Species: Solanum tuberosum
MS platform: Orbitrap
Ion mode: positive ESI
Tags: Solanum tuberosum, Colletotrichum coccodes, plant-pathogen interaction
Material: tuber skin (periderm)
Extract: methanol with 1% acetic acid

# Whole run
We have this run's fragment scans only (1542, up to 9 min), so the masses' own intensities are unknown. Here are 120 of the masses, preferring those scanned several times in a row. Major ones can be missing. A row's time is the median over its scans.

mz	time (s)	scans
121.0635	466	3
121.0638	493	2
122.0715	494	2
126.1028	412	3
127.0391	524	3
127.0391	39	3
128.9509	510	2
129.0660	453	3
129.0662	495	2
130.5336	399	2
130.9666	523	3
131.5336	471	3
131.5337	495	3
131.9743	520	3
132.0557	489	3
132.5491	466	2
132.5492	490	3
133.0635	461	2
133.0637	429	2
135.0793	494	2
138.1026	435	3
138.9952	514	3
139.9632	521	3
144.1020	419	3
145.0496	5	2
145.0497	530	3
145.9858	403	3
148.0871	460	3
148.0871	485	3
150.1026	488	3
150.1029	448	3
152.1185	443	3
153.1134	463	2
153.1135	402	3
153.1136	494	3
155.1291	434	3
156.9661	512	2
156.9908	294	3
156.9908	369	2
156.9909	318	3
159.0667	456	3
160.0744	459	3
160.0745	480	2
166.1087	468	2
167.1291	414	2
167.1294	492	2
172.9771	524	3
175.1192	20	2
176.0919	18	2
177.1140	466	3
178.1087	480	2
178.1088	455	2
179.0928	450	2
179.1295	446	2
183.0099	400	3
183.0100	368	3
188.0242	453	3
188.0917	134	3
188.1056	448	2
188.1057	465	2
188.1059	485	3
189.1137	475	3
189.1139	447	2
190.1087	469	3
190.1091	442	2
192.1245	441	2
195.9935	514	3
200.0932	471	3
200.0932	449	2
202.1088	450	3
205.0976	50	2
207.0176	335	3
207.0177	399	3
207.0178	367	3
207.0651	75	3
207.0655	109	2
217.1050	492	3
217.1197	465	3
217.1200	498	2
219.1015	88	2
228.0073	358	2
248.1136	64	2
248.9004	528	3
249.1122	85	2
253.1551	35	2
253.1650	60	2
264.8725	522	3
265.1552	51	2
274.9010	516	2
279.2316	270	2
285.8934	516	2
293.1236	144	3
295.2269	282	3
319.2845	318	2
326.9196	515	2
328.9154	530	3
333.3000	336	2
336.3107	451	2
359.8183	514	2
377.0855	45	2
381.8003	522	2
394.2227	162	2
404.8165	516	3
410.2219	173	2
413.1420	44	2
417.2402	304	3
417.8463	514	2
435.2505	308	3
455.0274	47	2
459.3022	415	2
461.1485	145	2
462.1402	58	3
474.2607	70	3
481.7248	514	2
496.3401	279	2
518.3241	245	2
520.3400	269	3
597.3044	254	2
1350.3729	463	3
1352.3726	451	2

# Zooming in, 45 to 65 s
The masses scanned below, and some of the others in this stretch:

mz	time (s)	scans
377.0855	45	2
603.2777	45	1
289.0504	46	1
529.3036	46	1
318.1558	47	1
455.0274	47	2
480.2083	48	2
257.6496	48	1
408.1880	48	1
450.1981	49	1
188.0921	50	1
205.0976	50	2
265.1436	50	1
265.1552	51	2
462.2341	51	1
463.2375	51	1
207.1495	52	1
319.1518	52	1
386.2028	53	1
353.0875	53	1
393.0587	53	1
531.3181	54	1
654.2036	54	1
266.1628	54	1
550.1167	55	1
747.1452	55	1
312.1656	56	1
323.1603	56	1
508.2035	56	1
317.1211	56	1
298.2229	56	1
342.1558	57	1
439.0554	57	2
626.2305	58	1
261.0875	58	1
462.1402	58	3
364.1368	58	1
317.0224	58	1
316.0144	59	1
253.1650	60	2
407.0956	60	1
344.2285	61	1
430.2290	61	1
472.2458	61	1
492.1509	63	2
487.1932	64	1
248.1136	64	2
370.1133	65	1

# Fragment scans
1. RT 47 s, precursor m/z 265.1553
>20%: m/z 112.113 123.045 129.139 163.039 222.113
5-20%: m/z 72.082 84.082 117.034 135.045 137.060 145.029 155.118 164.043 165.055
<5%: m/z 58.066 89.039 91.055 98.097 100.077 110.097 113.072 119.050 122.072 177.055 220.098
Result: C14H21N2O3+; most likely C14H20N2O3 as [M+H]+. No structure assigned.
Possible structures for C14H20N2O3 [M+H]+ (probability):
  0.20 N-(5-aminopentyl)-3-(3,4-dihydroxyphenyl)prop-2-enamide, NCCCCCNC(=O)C=Cc1ccc(O)c(O)c1 (in silico)
  0.07 COc1ccc(C=CC(=O)NCCCCN)cc1O
  0.73 something else
Fragment ions:
  72.082: C4H10N+
  84.082: C5H10N+
  89.039: C7H5+
  112.113: C7H14N+
  113.072: C5H9N2O+
  117.034: C8H5O+
  123.045: C7H7O2+
  129.139: C7H17N2+
  135.045: C8H7O2+
  137.060: C8H9O2+
  145.029: C9H5O2+
  155.118: C8H15N2O+
  163.039: C9H7O3+
  165.055: C9H9O3+
  177.055: C10H9O3+
  222.113: C12H16NO3+

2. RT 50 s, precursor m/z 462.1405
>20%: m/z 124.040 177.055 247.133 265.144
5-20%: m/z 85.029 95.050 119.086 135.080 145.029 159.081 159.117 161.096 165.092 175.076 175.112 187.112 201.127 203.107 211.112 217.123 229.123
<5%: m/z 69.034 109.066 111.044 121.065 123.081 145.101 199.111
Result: Best ion formula, uncertain: C22H24NO10+. This scan alone may not settle the call.

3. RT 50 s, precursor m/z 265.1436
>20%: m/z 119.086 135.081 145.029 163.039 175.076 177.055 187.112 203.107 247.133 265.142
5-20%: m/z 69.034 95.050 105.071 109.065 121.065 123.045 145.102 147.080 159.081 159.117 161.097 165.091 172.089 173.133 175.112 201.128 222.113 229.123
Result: The ion is C15H21O4+.
Fragment ions:
  69.034: C4H5O+
  95.050: C6H7O+
  105.071: C8H9+
  109.065: C7H9O+
  119.086: C9H11+
  121.065: C8H9O+
  123.045: C7H7O2+
  135.081: C9H11O+
  145.029: C9H5O2+
  145.102: C11H13+
  147.080: C10H11O+
  159.081: C11H11O+
  159.117: C12H15+
  161.097: C11H13O+
  163.039: C9H7O3+
  165.091: C10H13O2+
  172.089: C12H12O+•
  173.133: C13H17+
  175.076: C11H11O2+
  175.112: C12H15O+
  177.055: C10H9O3+
  187.112: C13H15O+
  201.128: C14H17O+
  203.107: C13H15O2+
  229.123: C15H17O2+
  247.133: C15H19O3+
  265.142: precursor

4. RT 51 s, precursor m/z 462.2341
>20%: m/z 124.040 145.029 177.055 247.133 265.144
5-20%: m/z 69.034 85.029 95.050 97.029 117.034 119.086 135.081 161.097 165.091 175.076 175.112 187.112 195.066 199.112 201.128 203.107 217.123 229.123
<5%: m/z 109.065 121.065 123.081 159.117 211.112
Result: The ion is C21H36NO10+. Class: Prenol lipids.
Fragment ions:
  69.034: C4H5O+
  85.029: C4H5O2+
  95.050: C6H7O+
  97.029: C5H5O2+
  109.065: C7H9O+
  117.034: C8H5O+
  119.086: C9H11+
  121.065: C8H9O+
  123.081: C8H11O+
  135.081: C9H11O+
  145.029: C9H5O2+
  159.117: C12H15+
  161.097: C11H13O+
  165.091: C10H13O2+
  175.076: C11H11O2+
  175.112: C12H15O+
  177.055: C10H9O3+
  187.112: C13H15O+
  195.066: C10H11O4+
  199.112: C14H15O+
  201.128: C14H17O+
  203.107: C13H15O2+
  211.112: C15H15O+
  217.123: C14H17O2+
  229.123: C15H17O2+
  247.133: C15H19O3+
  265.144: C15H21O4+

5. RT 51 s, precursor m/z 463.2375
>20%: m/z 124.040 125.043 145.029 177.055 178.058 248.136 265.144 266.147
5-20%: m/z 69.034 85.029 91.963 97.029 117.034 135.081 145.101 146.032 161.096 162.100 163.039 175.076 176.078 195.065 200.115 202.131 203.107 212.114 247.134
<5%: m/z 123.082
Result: The ion is C21H36NO10+. The selected precursor is its M+1 isotope peak.

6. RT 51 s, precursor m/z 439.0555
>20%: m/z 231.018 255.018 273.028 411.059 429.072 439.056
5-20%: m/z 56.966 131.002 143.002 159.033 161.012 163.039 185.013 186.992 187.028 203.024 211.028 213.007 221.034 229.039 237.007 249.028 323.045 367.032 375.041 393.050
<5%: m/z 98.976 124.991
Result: Reads as metal adduct ion.

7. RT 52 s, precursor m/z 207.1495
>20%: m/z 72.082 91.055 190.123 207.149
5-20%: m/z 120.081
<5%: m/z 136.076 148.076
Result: C12H19N2O+; most likely C12H18N2O as [M+H]+. No structure assigned. Class: Benzene and substituted derivatives.
Possible structures for C12H18N2O [M+H]+ (probability):
  0.22 N-(4-aminobutyl)-2-phenylacetamide, NCCCCNC(=O)Cc1ccccc1 (in silico)
  0.78 something else
Fragment ions:
  72.082: C4H10N+
  91.055: C7H7+
  120.081: C8H10N+
  190.123: C12H16NO+
  207.149: precursor

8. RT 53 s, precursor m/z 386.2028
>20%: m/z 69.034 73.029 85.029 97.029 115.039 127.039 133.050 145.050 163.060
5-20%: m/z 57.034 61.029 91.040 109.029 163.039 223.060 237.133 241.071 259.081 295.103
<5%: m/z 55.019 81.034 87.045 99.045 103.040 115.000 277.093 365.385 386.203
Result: C15H32NO10+; most likely C15H28O10 as [M+NH4]+. No structure assigned.
Possible structures for C15H28O10 [M+NH4]+ (probability):
  0.07 CCCCOC1OC(COC2OCC(O)C(O)C2O)C(O)C(O)C1O (in silico)
  0.05 CCC(C)OC1OC(COC2OCC(O)C(O)C2O)C(O)C(O)C1O (in silico)
  0.04 CC(C)COC1OC(COC2OCC(O)C(O)C2O)C(O)C(O)C1O (in silico)
  0.84 something else
Fragment ions:
  55.019: C3H3O+
  57.034: C3H5O+
  61.029: C2H5O2+
  69.034: C4H5O+
  73.029: C3H5O2+
  85.029: C4H5O2+
  87.045: C4H7O2+
  91.040: C3H7O3+
  97.029: C5H5O2+
  99.045: C5H7O2+
  109.029: C6H5O2+
  115.039: C5H7O3+
  127.039: C6H7O3+
  133.050: C5H9O4+
  145.050: C6H9O4+
  163.039: C9H7O3+
  163.060: C6H11O5+
  237.133: C10H21O6+
  386.203: precursor

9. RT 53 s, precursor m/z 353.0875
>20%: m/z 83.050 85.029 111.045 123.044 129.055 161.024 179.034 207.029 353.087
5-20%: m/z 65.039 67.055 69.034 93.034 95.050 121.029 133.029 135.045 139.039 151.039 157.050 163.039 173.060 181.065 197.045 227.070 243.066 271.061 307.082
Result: C16H17O9+; most likely C16H16O9 as [M+H]+. No structure assigned.
Possible structures for C16H16O9 [M+H]+ (probability):
  0.30 Chlorogenoquinone (Not validated), O=C(C=CC1=CC(=O)C(=O)C=C1)OC1CC(O)(C(=O)O)CC(O)C1O
  0.70 something else
Fragment ions:
  65.039: C5H5+
  67.055: C5H7+
  69.034: C4H5O+
  83.050: C5H7O+
  85.029: C4H5O2+
  93.034: C6H5O+
  95.050: C6H7O+
  111.045: C6H7O2+
  121.029: C7H5O2+
  123.044: C7H7O2+
  129.055: C6H9O3+
  133.029: C8H5O2+
  135.045: C8H7O2+
  139.039: C7H7O3+
  151.039: C8H7O3+
  157.050: C7H9O4+
  161.024: C9H5O3+
  163.039: C9H7O3+
  173.060: C11H9O2+
  179.034: C9H7O4+
  181.065: C13H9O+
  197.045: C9H9O5+
  207.029: C10H7O5+
  227.070: C14H11O3+
  243.066: C14H11O4+
  271.061: C15H11O5+
  307.082: C15H15O7+
  353.087: precursor

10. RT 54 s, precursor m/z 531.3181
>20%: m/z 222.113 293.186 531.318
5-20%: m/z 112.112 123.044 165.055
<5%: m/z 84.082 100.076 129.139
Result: [M+H]+ of C28H42N4O6, probably Kukoamine A, O=C(CCc1ccc(O)c(O)c1)NCCCNCCCCNCCCNC(=O)CCc1ccc(O)c(O)c1.
Possible structures for C28H42N4O6 [M+H]+ (probability):
  0.82 Kukoamine A, O=C(CCc1ccc(O)c(O)c1)NCCCNCCCCNCCCNC(=O)CCc1ccc(O)c(O)c1
  0.14 Kukoamine B, NCCCN(CCCCNCCCNC(=O)CCc1ccc(O)c(O)c1)C(=O)CCc1ccc(O)c(O)c1
  0.04 something else
Fragment ions:
  100.076: C5H10NO+
  112.112: C7H14N+
  123.044: C7H7O2+ (*Cc1ccc(O)c(O)c1)
  129.139: C7H17N2+
  165.055: C9H9O3+ (*C(=O)CCc1ccc(O)c(O)c1)
  222.113: C12H16NO3+ (*CCCNC(=O)CCc1ccc(O)c(O)c1)
  293.186: C16H25N2O3+ (*CCCCNCCCNC(=O)CCc1ccc(O)c(O)c1)
  531.318: precursor

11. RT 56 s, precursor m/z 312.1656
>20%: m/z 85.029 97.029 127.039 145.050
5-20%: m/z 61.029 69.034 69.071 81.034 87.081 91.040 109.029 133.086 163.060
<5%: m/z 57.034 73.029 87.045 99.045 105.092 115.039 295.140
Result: C12H26NO8+; most likely C12H22O8 as [M+NH4]+. No structure assigned.
Fragment ions:
  61.029: C2H5O2+
  69.034: C4H5O+
  69.071: C5H9+
  73.029: C3H5O2+
  81.034: C5H5O+
  85.029: C4H5O2+
  87.081: C5H11O+
  91.040: C3H7O3+
  97.029: C5H5O2+
  99.045: C5H7O2+
  109.029: C6H5O2+
  127.039: C6H7O3+
  133.086: C6H13O3+
  145.050: C6H9O4+
  163.060: C6H11O5+
  295.140: C12H23O8+

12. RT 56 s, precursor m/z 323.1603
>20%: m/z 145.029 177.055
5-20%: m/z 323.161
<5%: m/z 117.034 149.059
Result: C16H23N2O5+; most likely C16H22N2O5 as [M+H]+. No structure assigned. Class: Cinnamic acids and derivatives.
Possible structures for C16H22N2O5 [M+H]+ (probability):
  0.12 Feruloyl lysine, COc1cc(C=CC(=O)NCCCCC(N)C(=O)O)ccc1O (in silico)
  0.03 COc1cc(C=CC(=O)NC(CCCCN)C(=O)O)ccc1O (in silico)
  0.85 something else
Fragment ions:
  145.029: C9H5O2+
  177.055: C10H9O3+
  323.161: precursor

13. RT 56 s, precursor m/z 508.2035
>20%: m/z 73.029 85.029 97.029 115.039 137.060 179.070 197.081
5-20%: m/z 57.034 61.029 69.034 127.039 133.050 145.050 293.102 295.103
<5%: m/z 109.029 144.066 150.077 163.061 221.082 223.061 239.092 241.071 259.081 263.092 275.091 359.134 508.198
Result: C21H34NO13+; most likely C21H30O13 as [M+NH4]+. No structure assigned.
Possible structures for C21H30O13 [M+NH4]+ (probability):
  0.10 COc1cc(CCC(=O)O)ccc1OC1OC(COC2OCC(O)C(O)C2O)C(O)C(O)C1O (in silico)
  0.90 something else
Fragment ions:
  57.034: C3H5O+
  61.029: C2H5O2+
  69.034: C4H5O+
  73.029: C3H5O2+
  85.029: C4H5O2+
  97.029: C5H5O2+
  115.039: C5H7O3+
  127.039: C6H7O3+
  133.050: C5H9O4+
  137.060: C8H9O2+
  145.050: C6H9O4+
  179.070: C10H11O3+
  197.081: C10H13O4+
  221.082: C12H13O4+
  239.092: C12H15O5+
  241.071: C11H13O6+
  259.081: C11H15O7+
  295.103: C11H19O9+
  359.134: C16H23O9+
  508.198: precursor

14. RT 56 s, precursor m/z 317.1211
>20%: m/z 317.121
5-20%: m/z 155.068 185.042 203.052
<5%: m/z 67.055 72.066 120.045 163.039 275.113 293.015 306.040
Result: Comes out with scan 11, and the two masses fit one molecule, C12H22O8, as [M+NH4]+ there and [M+Na]+ here. The ion is then C12H22NaO8+.
Fragment ions:
  67.055: C5H7+
  155.068: C6H12NaO3+
  163.039: C9H7O3+
  185.042: C6H10NaO5+
  203.052: C6H12NaO6+
  275.113: C12H19O7+
  317.121: precursor

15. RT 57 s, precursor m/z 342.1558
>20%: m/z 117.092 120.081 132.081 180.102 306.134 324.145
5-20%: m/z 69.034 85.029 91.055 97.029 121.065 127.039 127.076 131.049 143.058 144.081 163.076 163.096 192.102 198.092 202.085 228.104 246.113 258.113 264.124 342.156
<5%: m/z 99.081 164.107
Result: C16H24NO7+; most likely C16H23NO7 as [M+H]+. No structure assigned. Class: Carboxylic acids and derivatives.
Possible structures for C16H23NO7 [M+H]+ (probability):
  0.20 COC(=O)C(Cc1ccccc1)NCC(=O)C(O)C(O)C(O)CO
  0.06 COC(=O)C(Cc1ccccc1)NCC1(O)OC(CO)C(O)C1O (in silico)
  0.74 something else
Fragment ions:
  69.034: C4H5O+
  85.029: C4H5O2+
  91.055: C7H7+
  97.029: C5H5O2+
  99.081: C6H11O+
  117.092: C6H13O2+
  120.081: C8H10N+
  121.065: C8H9O+
  127.039: C6H7O3+
  127.076: C7H11O2+
  131.049: C9H7O+
  132.081: C9H10N+
  144.081: C10H10N+
  163.076: C10H11O2+
  164.107: C10H14NO+
  180.102: C10H14NO2+
  192.102: C11H14NO2+
  198.092: C13H12NO+
  228.104: C14H14NO2+
  246.113: C14H16NO3+
  258.113: C15H16NO3+
  264.124: C14H18NO4+
  306.134: C16H20NO5+
  324.145: C16H22NO6+
  342.156: precursor

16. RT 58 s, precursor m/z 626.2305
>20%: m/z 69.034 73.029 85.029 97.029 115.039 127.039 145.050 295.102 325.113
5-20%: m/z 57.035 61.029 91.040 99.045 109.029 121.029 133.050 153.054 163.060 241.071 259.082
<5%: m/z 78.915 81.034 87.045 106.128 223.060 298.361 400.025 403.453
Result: C25H40NO17+; most likely C25H36O17 as [M+NH4]+. No structure assigned.
Fragment ions:
  57.035: C3H5O+
  61.029: C2H5O2+
  69.034: C4H5O+
  73.029: C3H5O2+
  81.034: C5H5O+
  85.029: C4H5O2+
  91.040: C3H7O3+
  97.029: C5H5O2+
  99.045: C5H7O2+
  109.029: C6H5O2+
  115.039: C5H7O3+
  121.029: C7H5O2+
  127.039: C6H7O3+
  133.050: C5H9O4+
  145.050: C6H9O4+
  153.054: C8H9O3+
  163.060: C6H11O5+
  241.071: C11H13O6+
  259.082: C11H15O7+
  295.102: C11H19O9+
  325.113: C12H21O10+

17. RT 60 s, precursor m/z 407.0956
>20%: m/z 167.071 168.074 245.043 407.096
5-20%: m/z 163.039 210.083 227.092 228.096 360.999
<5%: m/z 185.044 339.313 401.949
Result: C17H20NaO10+; most likely C17H20O10 as [M+Na]+. No structure assigned.
Fragment ions:
  163.039: C9H7O3+
  167.071: C9H11O3+
  185.044: C6H10NaO5+
  227.092: C11H15O5+
  245.043: C11H10NaO5+
  407.096: precursor

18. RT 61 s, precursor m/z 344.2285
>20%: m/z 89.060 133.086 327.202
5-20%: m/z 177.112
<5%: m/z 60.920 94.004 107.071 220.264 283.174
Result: heptaethylene glycol, OCCOCCOCCOCCOCCOCCOCCO; C14H30O8, [M+NH4]+. No standard was run.
Possible structures for C14H30O8 [M+NH4]+ (probability):
  0.95 heptaethylene glycol, OCCOCCOCCOCCOCCOCCOCCO
  0.05 something else
Fragment ions:
  89.060: C4H9O2+ (*CCOCCO)
  133.086: C6H13O3+ (*CCOCCOCCO)
  177.112: C8H17O4+ (*CCOCCOCCOCCO)
  327.202: C14H31O8+

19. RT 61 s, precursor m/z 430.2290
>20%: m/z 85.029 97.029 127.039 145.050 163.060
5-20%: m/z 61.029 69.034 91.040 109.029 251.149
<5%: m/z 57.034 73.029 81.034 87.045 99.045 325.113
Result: C17H36NO11+; most likely C17H32O11 as [M+NH4]+. No structure assigned.
Possible structures for C17H32O11 [M+NH4]+ (probability):
  0.06 CCCCCOC1OC(CO)C(OC2OC(CO)C(O)C(O)C2O)C(O)C1O
  0.04 CCCC(C)OC1OC(COC2OC(CO)C(O)C(O)C2O)C(O)C(O)C1O
  0.03 Isopentyl gentiobioside, CC(C)CCOC1OC(COC2OC(CO)C(O)C(O)C2O)C(O)C(O)C1O
  0.87 something else
Fragment ions:
  61.029: C2H5O2+
  69.034: C4H5O+
  81.034: C5H5O+
  85.029: C4H5O2+
  91.040: C3H7O3+
  97.029: C5H5O2+
  109.029: C6H5O2+
  127.039: C6H7O3+
  145.050: C6H9O4+
  163.060: C6H11O5+
  251.149: C11H23O6+

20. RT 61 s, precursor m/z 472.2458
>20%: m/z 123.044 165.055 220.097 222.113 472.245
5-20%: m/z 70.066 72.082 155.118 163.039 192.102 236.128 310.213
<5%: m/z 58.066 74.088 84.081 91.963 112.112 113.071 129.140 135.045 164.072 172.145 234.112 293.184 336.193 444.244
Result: C25H34N3O6+; most likely C25H33N3O6 as [M+H]+. No structure assigned.
Possible structures for C25H33N3O6 [M+H]+ (probability):
  0.49 O=C(C=Cc1ccc(O)c(O)c1)NCCCNCCCCNC(=O)CCc1ccc(O)c(O)c1
  0.05 NCCCNCCCCN(C(=O)C=Cc1ccc(O)c(O)c1)C(=O)CCc1ccc(O)c(O)c1
  0.04 O=C1CCc2cc(O)c(O)cc2C(c2ccc(O)c(O)c2)CC(=O)NCCCCNCCCN1
  0.42 something else
Fragment ions:
  70.066: C4H8N+
  72.082: C4H10N+
  112.112: C7H14N+
  123.044: C7H7O2+
  155.118: C8H15N2O+
  163.039: C9H7O3+
  165.055: C9H9O3+
  192.102: C11H14NO2+
  220.097: C12H14NO3+
  222.113: C12H16NO3+
  236.128: C13H18NO3+
  310.213: C16H28N3O3+
  336.193: C17H26N3O4+
  472.245: precursor

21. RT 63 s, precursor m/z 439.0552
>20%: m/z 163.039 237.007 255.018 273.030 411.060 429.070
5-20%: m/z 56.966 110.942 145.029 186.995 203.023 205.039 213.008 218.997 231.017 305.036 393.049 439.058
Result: Reads as metal adduct ion.

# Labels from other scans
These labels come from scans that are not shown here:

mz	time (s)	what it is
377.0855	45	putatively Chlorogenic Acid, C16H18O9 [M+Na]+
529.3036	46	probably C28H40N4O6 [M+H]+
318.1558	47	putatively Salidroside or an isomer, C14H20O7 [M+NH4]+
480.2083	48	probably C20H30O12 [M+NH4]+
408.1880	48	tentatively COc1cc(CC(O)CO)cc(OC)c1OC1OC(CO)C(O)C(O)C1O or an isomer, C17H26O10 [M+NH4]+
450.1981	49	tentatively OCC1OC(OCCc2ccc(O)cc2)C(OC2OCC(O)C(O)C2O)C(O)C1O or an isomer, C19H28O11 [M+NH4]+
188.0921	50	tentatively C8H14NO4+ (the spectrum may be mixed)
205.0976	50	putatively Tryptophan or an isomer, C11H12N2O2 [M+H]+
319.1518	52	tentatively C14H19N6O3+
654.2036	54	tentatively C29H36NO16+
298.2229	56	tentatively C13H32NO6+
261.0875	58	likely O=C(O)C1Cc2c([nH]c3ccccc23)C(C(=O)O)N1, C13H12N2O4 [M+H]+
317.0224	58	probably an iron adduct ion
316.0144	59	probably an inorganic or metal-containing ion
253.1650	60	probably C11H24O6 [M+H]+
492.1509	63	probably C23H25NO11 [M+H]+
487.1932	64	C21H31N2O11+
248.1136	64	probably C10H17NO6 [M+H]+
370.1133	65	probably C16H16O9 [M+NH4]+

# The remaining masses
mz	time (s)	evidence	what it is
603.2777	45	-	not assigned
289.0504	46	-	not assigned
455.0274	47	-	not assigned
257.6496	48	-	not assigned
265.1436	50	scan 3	C15H21O4+
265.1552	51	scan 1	probably C14H20N2O3 [M+H]+
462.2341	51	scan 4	C21H36NO10+
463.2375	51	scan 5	perhaps an isotope peak of C21H36NO10+
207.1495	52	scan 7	probably C12H18N2O [M+H]+
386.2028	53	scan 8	probably C15H28O10 [M+NH4]+
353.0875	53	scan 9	probably C16H16O9 [M+H]+
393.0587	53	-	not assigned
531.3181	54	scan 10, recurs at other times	likely Kukoamine A, C28H42N4O6 [M+H]+ (perhaps background, or a peak's tail)
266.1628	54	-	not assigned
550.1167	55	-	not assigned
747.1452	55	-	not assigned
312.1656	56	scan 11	probably C12H22O8 [M+NH4]+
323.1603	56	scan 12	probably C16H22N2O5 [M+H]+
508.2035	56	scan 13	probably C21H30O13 [M+NH4]+
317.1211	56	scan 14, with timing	probably [M+Na]+ of the molecule that gives 312.1656 (C12H22O8)
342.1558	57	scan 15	probably C16H23NO7 [M+H]+
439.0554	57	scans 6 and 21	probably a metal adduct ion
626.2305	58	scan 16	probably C25H36O17 [M+NH4]+
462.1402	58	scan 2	tentatively C22H24NO10+
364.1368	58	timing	probably [M+Na]+ of the molecule that gives 342.1558 (C16H23NO7)
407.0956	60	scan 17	probably C17H20O10 [M+Na]+
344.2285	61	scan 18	heptaethylene glycol, C14H30O8 [M+NH4]+, usually a lab contaminant
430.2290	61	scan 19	probably C17H32O11 [M+NH4]+
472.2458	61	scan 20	probably C25H33N3O6 [M+H]+

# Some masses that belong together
- At 56 s, 2 masses probably come from one molecule, C12H22O8: 312.1656 [M+NH4]+ and 317.1211 [M+Na]+.
- At 57 s, 2 masses probably come from one molecule, C16H23NO7: 342.1558 [M+H]+ and 364.1368 [M+Na]+.